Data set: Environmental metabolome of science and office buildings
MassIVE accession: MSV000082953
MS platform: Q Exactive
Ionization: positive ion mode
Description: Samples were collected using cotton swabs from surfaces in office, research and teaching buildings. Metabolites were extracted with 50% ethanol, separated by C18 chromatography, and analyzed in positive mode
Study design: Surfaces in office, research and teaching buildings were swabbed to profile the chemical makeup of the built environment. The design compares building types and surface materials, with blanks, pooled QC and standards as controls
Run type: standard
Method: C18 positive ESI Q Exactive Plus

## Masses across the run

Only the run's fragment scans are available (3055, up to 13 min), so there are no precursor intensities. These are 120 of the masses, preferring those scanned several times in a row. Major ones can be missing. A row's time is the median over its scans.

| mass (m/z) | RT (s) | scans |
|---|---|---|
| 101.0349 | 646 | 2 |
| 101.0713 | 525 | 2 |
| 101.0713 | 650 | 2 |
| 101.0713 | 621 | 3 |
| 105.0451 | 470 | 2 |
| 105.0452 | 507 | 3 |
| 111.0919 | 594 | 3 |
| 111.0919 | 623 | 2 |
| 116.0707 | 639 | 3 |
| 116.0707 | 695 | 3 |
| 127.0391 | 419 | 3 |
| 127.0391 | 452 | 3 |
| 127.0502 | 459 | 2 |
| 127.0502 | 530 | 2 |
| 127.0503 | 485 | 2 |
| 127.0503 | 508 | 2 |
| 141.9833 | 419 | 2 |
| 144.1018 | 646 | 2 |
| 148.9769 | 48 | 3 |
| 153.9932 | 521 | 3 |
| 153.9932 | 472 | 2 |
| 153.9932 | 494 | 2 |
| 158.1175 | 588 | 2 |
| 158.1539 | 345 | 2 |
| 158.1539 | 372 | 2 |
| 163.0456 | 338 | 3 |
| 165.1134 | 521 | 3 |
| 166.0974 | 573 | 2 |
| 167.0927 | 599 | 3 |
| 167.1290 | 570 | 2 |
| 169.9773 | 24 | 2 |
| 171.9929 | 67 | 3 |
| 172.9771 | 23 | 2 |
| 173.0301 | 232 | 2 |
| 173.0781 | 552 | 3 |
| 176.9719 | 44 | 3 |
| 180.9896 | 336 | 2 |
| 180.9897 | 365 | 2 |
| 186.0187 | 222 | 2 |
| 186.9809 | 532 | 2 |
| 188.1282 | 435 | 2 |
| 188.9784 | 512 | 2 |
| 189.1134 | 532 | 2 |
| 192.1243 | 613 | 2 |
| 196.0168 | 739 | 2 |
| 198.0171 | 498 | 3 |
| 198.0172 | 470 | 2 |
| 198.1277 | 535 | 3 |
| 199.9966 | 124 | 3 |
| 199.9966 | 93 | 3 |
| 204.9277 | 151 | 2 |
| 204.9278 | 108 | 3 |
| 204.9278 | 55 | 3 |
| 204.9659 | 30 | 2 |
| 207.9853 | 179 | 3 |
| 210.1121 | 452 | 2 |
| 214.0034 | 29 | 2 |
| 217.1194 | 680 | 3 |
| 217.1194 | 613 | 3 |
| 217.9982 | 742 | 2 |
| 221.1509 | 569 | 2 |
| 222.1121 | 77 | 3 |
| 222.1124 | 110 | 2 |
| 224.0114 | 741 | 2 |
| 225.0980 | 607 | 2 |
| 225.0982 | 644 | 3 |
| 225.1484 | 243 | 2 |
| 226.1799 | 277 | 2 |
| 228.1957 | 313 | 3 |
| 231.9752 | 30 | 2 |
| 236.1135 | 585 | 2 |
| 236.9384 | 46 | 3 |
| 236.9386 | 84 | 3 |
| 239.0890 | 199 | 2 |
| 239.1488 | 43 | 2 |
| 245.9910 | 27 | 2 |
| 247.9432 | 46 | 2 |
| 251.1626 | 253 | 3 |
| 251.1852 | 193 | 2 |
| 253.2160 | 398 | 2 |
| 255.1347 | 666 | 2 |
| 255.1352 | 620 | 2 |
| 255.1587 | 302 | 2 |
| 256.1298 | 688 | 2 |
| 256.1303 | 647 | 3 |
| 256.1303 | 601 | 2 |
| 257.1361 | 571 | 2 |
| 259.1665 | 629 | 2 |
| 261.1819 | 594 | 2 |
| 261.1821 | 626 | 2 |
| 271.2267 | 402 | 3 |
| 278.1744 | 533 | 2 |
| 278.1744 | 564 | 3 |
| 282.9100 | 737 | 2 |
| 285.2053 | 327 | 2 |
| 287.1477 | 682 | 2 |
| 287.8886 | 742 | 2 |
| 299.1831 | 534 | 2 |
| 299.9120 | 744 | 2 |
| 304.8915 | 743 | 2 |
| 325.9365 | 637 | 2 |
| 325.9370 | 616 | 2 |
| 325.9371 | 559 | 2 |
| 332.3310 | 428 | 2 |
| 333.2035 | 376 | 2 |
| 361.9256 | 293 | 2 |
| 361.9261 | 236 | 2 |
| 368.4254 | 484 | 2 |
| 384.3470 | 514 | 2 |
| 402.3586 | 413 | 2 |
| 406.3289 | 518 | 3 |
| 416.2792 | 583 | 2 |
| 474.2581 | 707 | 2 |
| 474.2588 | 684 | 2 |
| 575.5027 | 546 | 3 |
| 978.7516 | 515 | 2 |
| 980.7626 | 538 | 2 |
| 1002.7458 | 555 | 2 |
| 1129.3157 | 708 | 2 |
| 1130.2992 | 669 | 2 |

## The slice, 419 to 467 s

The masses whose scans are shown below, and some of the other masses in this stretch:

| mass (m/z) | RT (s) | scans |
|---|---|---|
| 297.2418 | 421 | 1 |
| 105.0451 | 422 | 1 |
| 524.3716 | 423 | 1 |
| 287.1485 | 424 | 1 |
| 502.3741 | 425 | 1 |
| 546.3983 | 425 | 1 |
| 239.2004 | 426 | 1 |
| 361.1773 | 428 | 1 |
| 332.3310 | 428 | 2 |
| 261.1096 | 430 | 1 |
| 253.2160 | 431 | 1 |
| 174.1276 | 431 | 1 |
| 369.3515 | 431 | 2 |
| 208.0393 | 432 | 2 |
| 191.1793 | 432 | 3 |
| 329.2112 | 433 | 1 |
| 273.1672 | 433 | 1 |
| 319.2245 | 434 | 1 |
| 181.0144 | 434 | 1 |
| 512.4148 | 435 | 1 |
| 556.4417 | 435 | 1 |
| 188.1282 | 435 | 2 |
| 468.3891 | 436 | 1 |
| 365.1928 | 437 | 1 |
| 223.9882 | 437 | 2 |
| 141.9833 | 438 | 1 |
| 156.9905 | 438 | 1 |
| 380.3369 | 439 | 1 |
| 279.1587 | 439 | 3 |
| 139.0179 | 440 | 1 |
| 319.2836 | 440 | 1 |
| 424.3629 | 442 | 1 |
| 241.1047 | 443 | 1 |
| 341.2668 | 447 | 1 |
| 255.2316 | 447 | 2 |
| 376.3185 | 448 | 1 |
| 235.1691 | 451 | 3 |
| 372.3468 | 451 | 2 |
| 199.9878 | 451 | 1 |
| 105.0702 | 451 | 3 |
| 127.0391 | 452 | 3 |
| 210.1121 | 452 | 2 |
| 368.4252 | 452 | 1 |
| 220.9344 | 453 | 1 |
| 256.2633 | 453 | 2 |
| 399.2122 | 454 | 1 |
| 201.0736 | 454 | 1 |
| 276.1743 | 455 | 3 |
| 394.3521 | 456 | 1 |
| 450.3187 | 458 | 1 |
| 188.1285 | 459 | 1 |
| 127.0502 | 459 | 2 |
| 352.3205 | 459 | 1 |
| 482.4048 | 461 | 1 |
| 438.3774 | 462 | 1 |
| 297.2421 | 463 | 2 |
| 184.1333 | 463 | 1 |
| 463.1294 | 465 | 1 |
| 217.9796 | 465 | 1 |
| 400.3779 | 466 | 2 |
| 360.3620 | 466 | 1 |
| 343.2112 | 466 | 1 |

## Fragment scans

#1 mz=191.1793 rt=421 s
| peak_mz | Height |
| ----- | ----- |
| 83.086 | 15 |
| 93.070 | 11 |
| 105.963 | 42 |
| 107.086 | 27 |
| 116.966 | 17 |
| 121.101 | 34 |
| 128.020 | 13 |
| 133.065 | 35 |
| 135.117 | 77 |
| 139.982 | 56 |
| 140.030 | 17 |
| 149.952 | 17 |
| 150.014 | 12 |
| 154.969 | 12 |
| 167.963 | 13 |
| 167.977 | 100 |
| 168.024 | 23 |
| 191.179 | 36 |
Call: Tentative composition C14H23+. Some main peaks are unassigned, so the spectrum may be mixed.

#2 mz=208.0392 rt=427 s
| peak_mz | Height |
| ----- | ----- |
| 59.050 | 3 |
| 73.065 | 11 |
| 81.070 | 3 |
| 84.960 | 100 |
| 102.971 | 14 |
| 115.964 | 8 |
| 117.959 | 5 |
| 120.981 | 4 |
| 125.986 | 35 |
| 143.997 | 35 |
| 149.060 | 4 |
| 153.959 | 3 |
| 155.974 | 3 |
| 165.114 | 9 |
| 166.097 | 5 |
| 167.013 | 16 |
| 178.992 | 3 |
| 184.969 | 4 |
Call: Probably not a sample metabolite as such: calcium adduct ion, CaC7H10N3O2+.

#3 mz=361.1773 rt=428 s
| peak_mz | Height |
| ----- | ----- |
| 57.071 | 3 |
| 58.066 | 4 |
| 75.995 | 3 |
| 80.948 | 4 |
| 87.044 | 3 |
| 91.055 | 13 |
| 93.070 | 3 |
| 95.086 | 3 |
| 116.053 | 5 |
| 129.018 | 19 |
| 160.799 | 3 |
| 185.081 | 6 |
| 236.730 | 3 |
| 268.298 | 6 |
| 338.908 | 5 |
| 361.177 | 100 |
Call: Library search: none. No formula scored well. Small ions: 95.086 C7H11+, 93.070 C7H9+, 91.055 C7H7+, 87.044 C4H7O2+, 57.071 C4H9+.

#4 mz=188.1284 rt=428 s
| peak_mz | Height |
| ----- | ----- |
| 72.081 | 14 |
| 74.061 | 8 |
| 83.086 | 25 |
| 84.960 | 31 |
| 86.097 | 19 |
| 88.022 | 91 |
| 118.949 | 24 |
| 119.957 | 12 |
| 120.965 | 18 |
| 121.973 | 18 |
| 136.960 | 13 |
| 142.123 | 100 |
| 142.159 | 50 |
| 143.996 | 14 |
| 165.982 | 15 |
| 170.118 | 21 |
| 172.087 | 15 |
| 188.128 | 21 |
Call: Ion C9H18NO3+, likely [M+H]+ of C9H17NO3; structure open.

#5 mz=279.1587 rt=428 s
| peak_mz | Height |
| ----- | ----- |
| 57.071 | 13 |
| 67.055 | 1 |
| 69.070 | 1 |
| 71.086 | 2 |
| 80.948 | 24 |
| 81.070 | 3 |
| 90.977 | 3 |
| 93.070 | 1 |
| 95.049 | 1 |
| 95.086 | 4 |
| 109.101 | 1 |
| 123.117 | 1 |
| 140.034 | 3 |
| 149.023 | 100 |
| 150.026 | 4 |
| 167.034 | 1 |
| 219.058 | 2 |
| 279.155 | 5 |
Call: [M+H]+ of C16H22O4; a weak lead is Dibutyl phthalate, CCCCOC(=O)c1ccccc1C(=O)OCCCC or something close to it. Likely class: Benzene and substituted derivatives.
Peaks:
149.023 = C8H5O3+
57.071 = C4H9+

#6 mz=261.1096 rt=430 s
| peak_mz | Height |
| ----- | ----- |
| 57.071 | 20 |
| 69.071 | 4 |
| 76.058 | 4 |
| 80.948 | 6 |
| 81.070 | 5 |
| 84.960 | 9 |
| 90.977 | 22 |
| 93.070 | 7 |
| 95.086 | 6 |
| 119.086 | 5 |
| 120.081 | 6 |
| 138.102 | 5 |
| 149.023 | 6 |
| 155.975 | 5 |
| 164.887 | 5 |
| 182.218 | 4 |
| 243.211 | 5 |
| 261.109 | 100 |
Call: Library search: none. No formula scored well. Small ions: 138.102 C7H12N3+, 120.081 C8H10N+, 119.086 C9H11+, 95.086 C7H11+, 93.070 C7H9+, 81.070 C6H9+, 57.071 C4H9+.

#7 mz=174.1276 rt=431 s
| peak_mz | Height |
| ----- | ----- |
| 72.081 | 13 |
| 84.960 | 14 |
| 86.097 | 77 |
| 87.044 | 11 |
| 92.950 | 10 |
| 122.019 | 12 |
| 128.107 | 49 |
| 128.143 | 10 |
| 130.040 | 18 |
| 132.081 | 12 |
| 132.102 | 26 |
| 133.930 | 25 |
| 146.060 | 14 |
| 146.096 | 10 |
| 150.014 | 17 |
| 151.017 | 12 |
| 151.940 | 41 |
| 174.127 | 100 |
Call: Tentative composition C12H16N+.

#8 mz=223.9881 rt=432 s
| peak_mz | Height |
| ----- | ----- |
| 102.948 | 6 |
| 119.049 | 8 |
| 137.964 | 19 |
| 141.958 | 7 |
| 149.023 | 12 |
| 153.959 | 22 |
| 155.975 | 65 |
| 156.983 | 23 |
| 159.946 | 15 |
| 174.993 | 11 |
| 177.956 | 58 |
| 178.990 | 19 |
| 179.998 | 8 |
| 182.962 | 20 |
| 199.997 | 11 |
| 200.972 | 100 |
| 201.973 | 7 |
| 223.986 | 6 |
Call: Likely inorganic or metal-containing ion.

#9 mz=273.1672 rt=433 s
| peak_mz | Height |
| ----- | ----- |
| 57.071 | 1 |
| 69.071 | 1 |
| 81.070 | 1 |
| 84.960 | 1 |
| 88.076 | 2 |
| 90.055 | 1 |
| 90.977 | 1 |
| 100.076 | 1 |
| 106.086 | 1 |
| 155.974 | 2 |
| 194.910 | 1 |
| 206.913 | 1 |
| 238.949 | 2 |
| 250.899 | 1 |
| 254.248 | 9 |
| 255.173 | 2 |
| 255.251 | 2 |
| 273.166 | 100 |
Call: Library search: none. No formula scored well. Small ions: 106.086 C4H12NO2+, 100.076 C5H10NO+, 88.076 C4H10NO+, 81.070 C6H9+, 69.071 C5H9+, 57.071 C4H9+.

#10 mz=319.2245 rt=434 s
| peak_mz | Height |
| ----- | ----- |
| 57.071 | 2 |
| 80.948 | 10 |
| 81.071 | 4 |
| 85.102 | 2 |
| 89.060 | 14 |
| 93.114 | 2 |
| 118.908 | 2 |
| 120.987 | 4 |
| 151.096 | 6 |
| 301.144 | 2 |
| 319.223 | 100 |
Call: Composition C18H32NaO3+; not identified further. Another ion of the same compound would help confirm this.

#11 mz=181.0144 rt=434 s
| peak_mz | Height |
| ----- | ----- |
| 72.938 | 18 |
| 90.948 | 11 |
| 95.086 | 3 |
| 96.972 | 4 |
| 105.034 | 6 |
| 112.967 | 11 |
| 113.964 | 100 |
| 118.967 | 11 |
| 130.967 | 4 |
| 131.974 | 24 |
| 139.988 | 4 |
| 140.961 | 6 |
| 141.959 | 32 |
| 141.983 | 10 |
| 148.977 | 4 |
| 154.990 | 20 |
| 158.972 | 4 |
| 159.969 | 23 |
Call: Likely inorganic or metal-containing ion.

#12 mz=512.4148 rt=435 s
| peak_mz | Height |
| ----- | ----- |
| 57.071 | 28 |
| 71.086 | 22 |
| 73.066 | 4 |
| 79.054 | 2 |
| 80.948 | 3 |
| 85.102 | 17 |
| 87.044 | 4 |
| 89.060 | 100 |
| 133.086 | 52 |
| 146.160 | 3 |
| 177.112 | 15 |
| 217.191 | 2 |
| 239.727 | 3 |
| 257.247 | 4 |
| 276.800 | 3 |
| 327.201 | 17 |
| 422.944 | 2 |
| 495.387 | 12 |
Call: [M+NH4]+ of C26H54O8; a weak lead is Dodecylheptaglycol, CCCCCCCCCCCCOCCOCCOCCOCCOCCOCCOCCO or something close to it. Likely class: Organooxygen compounds.
Peaks:
327.201 = C14H31O8+
177.112 = C8H17O4+
133.086 = C6H13O3+
89.060 = C4H9O2+
85.102 = C6H13+
71.086 = C5H11+
57.071 = C4H9+

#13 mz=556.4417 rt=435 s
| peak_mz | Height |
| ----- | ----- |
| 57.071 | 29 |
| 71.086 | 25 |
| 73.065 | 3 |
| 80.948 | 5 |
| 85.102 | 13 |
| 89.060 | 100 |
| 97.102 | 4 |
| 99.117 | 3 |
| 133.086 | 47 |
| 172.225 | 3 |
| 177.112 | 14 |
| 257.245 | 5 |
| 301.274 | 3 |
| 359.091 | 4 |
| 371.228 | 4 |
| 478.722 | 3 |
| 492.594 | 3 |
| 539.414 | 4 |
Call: [M+NH4]+ of C28H58O9; probably Octaethylene glycol monododecyl ether, CCCCCCCCCCCCOCCOCCOCCOCCOCCOCCOCCOCCO or a near isomer. Likely class: Organooxygen compounds.
Peaks:
177.112 = C8H17O4+
133.086 = C6H13O3+
97.102 = C7H13+
89.060 = C4H9O2+
85.102 = C6H13+
71.086 = C5H11+
57.071 = C4H9+

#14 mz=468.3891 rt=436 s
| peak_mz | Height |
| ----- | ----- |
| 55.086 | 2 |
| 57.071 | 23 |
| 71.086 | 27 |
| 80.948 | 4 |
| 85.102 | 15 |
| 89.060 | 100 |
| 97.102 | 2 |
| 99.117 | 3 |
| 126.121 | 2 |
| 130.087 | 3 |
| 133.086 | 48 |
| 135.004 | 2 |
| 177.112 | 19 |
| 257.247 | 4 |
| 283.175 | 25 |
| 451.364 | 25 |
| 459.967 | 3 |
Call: [M+NH4]+ of C24H50O7; a weak lead is Hexaethylene glycol monododecyl ether, CCCCCCCCCCCCOCCOCCOCCOCCOCCOCCO or something close to it. Likely class: Organooxygen compounds.
Peaks:
451.364 = C24H51O7+ (loss of NH3)
85.102 = C6H13+
71.086 = C5H11+
57.071 = C4H9+

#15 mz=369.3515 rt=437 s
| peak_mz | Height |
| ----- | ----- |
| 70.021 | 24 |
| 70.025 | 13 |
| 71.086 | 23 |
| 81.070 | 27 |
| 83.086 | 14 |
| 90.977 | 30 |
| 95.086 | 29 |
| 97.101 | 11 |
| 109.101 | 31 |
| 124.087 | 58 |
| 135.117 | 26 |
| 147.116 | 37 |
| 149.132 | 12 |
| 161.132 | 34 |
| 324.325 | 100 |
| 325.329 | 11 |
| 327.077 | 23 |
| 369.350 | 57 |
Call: Tentative composition C27H45+.

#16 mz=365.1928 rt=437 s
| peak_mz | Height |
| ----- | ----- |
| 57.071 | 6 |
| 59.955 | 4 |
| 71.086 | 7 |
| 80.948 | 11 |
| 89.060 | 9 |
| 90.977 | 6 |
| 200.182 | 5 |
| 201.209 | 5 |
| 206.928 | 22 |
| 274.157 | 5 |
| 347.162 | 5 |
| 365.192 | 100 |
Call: Tentative composition C18H30NaO6+. Another ion of the same compound would help confirm this.

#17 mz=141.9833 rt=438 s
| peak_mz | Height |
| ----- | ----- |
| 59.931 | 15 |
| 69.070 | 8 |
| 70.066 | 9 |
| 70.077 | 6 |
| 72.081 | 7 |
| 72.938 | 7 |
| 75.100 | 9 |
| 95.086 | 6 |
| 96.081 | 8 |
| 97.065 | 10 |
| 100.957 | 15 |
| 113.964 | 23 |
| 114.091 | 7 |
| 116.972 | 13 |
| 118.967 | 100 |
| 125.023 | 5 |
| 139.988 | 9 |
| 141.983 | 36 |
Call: Probably not a sample metabolite as such: copper adduct ion, CuC6H7+. A better scan would help confirm this.

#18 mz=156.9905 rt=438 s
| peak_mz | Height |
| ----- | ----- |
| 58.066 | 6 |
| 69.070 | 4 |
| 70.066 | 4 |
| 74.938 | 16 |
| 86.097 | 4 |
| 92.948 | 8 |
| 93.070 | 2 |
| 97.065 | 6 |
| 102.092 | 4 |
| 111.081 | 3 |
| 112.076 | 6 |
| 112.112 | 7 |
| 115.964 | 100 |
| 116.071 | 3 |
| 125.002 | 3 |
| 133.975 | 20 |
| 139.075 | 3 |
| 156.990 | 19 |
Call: Likely inorganic or metal-containing ion.

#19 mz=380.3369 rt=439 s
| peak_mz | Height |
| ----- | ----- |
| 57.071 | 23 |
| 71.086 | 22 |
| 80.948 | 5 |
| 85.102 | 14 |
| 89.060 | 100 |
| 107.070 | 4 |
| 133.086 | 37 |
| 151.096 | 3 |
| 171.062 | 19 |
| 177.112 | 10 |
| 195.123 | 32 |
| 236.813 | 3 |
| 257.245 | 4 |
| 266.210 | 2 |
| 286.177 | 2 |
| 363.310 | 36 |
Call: [M+NH4]+ of C20H42O5; probably 3,6,9,12-Tetraoxatetracosan-1-ol, CCCCCCCCCCCCOCCOCCOCCOCCO or a near isomer. Likely class: Organooxygen compounds.
Peaks:
363.310 = C20H43O5+ (loss of NH3)
195.123 = C8H19O5+
85.102 = C6H13+
71.086 = C5H11+
57.071 = C4H9+

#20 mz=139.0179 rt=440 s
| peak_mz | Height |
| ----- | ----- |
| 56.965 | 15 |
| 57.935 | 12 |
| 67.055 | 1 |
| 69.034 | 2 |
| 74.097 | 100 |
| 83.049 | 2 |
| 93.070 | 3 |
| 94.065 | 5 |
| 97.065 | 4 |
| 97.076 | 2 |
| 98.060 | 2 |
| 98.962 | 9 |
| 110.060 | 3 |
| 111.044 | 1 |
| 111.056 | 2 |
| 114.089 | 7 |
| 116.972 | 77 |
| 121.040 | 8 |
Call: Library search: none. No formula scored well.

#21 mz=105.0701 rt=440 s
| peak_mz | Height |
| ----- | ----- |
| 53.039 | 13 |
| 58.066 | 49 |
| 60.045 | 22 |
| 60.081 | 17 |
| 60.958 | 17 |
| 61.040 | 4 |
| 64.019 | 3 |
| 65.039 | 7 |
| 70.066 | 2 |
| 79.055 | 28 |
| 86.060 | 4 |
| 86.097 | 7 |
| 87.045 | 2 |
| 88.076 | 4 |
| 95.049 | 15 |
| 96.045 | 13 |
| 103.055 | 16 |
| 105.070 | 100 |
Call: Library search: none. No formula scored well. Small ions: 103.055 C8H7+, 79.055 C6H7+, 65.039 C5H5+, 53.039 C4H5+.

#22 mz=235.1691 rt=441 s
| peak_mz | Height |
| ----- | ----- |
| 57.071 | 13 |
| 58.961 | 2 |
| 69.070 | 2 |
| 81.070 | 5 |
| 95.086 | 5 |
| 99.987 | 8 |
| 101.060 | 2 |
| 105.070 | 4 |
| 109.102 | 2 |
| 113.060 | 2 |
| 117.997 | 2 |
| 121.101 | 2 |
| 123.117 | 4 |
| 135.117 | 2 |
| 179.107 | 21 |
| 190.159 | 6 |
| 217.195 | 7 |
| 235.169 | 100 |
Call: Ion C15H23O2+, likely [M+H]+ of C15H22O2; structure open.
Peaks:
235.169 = precursor
179.107 = C11H15O2+ (loss of C4H8)
135.117 = C10H15+
123.117 = C9H15+
121.101 = C9H13+
113.060 = C6H9O2+
109.102 = C8H13+
105.070 = C8H9+
101.060 = C5H9O2+
95.086 = C7H11+
81.070 = C6H9+
69.070 = C5H9+
57.071 = C4H9+

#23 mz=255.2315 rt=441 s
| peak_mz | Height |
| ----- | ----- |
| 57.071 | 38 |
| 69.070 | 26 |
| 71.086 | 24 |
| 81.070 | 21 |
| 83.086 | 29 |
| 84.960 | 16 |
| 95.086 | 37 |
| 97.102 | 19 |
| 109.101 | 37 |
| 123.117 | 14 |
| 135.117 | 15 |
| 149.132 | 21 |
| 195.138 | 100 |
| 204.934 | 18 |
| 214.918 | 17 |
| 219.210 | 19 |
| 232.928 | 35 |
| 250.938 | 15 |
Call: Composition C16H31O2+; not identified further. Likely class: Fatty Acyls.
Peaks:
135.117 = C10H15+
123.117 = C9H15+
109.101 = C8H13+
97.102 = C7H13+
95.086 = C7H11+
83.086 = C6H11+
81.070 = C6H9+
71.086 = C5H11+
69.070 = C5H9+
57.071 = C4H9+

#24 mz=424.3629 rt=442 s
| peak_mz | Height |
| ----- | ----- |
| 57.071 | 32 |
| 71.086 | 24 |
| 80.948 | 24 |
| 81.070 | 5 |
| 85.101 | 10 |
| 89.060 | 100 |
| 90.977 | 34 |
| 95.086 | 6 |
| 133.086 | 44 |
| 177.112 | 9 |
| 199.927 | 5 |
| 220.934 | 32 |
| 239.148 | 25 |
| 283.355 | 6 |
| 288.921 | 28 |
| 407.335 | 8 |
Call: [M+NH4]+ of C22H46O6; a weak lead is Laureth-5, CCCCCCCCCCCCOCCOCCOCCOCCOCCO or something close to it. Likely class: Organooxygen compounds.
Peaks:
95.086 = C7H11+
85.101 = C6H13+
81.070 = C6H9+
71.086 = C5H11+
57.071 = C4H9+

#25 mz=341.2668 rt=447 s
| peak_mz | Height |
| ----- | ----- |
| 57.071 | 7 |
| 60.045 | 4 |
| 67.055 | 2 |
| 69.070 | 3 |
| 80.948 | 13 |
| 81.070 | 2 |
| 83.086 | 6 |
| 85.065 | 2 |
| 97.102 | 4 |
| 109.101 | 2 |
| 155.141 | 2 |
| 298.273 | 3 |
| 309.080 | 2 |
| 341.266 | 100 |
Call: Tentative composition C18H38NaO4+. Another ion of the same compound would help confirm this.
Peaks:
341.266 = precursor
109.101 = C8H13+
97.102 = C7H13+
85.065 = C5H9O+
83.086 = C6H11+
81.070 = C6H9+
69.070 = C5H9+
67.055 = C5H7+
57.071 = C4H9+

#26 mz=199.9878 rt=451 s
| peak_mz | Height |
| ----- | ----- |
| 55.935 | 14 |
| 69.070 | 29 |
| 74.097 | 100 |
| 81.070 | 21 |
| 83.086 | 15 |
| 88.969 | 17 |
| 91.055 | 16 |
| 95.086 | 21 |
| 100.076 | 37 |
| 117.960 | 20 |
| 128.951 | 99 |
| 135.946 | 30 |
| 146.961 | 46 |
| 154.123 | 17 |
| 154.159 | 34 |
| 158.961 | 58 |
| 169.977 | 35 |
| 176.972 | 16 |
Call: Probably not a sample metabolite as such: iron adduct ion, FeC5H8N2O3+.

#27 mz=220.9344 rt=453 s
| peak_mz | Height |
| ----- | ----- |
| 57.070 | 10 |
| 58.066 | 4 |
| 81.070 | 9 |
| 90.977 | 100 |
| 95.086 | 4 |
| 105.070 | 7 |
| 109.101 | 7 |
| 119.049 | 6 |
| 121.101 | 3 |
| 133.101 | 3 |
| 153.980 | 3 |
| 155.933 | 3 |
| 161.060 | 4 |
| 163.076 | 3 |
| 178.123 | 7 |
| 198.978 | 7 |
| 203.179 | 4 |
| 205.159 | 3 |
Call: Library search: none. No formula scored well.

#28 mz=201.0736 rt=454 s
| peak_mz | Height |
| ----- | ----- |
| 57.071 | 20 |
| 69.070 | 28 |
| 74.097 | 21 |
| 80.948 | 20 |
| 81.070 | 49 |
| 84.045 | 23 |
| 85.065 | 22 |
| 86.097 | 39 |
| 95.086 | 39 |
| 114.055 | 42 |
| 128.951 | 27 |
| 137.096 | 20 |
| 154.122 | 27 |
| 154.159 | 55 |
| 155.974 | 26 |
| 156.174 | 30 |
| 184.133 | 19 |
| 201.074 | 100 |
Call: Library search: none. No formula scored well. Small ions: 85.065 C5H9O+, 84.045 C4H6NO+, 69.070 C5H9+, 57.071 C4H9+.

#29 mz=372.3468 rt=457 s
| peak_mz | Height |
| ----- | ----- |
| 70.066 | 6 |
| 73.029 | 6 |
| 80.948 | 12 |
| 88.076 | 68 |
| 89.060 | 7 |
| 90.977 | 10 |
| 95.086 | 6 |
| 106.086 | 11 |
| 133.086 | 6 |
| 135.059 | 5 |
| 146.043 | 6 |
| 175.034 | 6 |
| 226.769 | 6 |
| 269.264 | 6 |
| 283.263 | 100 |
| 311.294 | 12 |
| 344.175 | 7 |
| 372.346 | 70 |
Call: Ion C22H46NO3+, likely [M+H]+ of C22H45NO3; structure open.
Peaks:
372.346 = precursor
311.294 = C20H39O2+ (loss of C2H7NO)
283.263 = C18H35O2+ (loss of C4H11NO)
106.086 = C4H12NO2+
95.086 = C7H11+
88.076 = C4H10NO+
73.029 = C3H5O2+
70.066 = C4H8N+
Chance of each structure:
N,N-bis(2-hydroxyethyl)octadecanamide, CCCCCCCCCCCCCCCCCC(=O)N(CCO)CCO as [M+H]+, p=0.07
2-(2-hydroxyethylamino)ethyl octadecanoate, CCCCCCCCCCCCCCCCCC(=O)OCCNCCO as [M+H]+, p=0.07
2-hexadecanoyloxyethyl-(2-hydroxyethyl)-dimethylazanium, CCCCCCCCCCCCCCCC(=O)OCC[N+](C)(C)CCO as [M]+, p=0.03
something else, p=0.83

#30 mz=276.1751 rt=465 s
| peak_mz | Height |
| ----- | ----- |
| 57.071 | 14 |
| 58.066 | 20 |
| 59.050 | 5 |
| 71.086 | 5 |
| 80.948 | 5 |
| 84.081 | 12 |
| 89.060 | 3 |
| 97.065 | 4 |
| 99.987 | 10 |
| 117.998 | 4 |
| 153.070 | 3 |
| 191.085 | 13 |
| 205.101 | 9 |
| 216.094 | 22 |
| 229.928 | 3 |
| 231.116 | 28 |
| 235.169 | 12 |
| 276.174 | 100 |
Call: Ion C20H22N+, likely [M+H]+ of C20H21N; structure open. A better scan would help confirm this.
Peaks:
276.174 = precursor
216.094 = C17H12+•
205.101 = C16H13+ (loss of C4H9N)
191.085 = C15H11+ (loss of C5H11N)
153.070 = C12H9+
84.081 = C5H10N+
71.086 = C5H11+
58.066 = C3H8N+
57.071 = C4H9+

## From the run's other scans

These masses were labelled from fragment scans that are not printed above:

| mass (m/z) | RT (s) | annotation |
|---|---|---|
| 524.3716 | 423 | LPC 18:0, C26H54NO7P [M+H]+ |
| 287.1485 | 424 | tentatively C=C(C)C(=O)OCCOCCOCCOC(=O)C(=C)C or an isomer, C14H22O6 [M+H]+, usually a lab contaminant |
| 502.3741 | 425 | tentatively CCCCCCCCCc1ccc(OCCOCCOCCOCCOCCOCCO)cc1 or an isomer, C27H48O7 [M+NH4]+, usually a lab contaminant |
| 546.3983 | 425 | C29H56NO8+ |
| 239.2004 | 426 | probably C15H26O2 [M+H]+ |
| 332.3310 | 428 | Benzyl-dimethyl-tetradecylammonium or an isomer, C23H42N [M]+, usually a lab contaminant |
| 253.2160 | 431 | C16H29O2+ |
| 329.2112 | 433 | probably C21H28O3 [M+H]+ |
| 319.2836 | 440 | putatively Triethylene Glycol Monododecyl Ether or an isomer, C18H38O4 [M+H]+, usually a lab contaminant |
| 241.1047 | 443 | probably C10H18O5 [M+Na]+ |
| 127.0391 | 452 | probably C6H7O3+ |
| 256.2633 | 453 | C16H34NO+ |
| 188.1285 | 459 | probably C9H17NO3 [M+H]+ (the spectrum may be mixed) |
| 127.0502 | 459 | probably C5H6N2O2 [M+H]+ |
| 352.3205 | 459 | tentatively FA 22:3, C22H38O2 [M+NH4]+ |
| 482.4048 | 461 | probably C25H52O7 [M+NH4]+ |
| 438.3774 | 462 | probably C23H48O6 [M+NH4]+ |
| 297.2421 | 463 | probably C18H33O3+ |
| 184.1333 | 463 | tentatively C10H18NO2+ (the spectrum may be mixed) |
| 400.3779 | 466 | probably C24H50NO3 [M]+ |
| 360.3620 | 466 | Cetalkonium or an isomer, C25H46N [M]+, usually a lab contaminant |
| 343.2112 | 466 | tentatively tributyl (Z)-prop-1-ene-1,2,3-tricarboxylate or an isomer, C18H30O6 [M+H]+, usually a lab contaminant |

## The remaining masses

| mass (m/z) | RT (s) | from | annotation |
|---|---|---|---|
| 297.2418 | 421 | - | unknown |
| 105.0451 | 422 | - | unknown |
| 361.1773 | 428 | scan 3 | unknown |
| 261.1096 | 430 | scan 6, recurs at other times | unknown (perhaps background, or a peak's tail) |
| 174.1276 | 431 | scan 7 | tentatively C12H16N+ |
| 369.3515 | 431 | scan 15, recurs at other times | tentatively C27H45+ (perhaps background, or a peak's tail) |
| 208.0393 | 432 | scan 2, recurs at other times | probably a calcium adduct ion (perhaps background, or a peak's tail) |
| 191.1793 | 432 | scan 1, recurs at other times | tentatively C14H23+ (the spectrum may be mixed) (perhaps background, or a peak's tail) |
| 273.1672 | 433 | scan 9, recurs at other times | unknown (perhaps background, or a peak's tail) |
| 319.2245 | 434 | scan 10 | probably C18H32NaO3+ |
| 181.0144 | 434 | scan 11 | probably an inorganic or metal-containing ion |
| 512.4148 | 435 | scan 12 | tentatively Dodecylheptaglycol or an isomer, C26H54O8 [M+NH4]+, usually a lab contaminant |
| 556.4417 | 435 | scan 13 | likely Octaethylene glycol monododecyl ether or an isomer, C28H58O9 [M+NH4]+, usually a lab contaminant |
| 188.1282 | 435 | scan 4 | probably C9H17NO3 [M+H]+ |
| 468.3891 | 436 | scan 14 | tentatively Hexaethylene glycol monododecyl ether or an isomer, C24H50O7 [M+NH4]+, usually a lab contaminant |
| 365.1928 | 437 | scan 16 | tentatively C18H30NaO6+ |
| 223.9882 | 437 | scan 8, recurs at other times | probably an inorganic or metal-containing ion (perhaps background, or a peak's tail) |
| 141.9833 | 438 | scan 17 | probably a copper adduct ion |
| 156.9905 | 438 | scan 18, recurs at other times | probably an inorganic or metal-containing ion (perhaps background, or a peak's tail) |
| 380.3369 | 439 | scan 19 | likely 3,6,9,12-Tetraoxatetracosan-1-ol or an isomer, C20H42O5 [M+NH4]+, usually a lab contaminant |
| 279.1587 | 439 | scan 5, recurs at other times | tentatively Dibutyl phthalate or an isomer, C16H22O4 [M+H]+, usually a lab contaminant (perhaps background, or a peak's tail) |
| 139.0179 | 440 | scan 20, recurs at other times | unknown (perhaps background, or a peak's tail) |
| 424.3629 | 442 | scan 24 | tentatively Laureth-5 or an isomer, C22H46O6 [M+NH4]+, usually a lab contaminant |
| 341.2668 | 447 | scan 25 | tentatively C18H38NaO4+ |
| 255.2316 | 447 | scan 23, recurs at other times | C16H31O2+ (perhaps background, or a peak's tail) |
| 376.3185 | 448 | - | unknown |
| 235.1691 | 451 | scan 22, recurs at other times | probably C15H22O2 [M+H]+ (perhaps background, or a peak's tail) |
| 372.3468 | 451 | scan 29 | probably C22H45NO3 [M+H]+ |
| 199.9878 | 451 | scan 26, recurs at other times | probably an iron adduct ion (perhaps background, or a peak's tail) |
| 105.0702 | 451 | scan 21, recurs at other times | unknown (perhaps background, or a peak's tail) |
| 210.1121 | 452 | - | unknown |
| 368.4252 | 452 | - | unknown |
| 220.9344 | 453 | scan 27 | unknown |
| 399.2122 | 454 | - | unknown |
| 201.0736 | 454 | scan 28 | unknown |
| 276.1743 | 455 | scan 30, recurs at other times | probably C20H21N [M+H]+ (perhaps background, or a peak's tail) |
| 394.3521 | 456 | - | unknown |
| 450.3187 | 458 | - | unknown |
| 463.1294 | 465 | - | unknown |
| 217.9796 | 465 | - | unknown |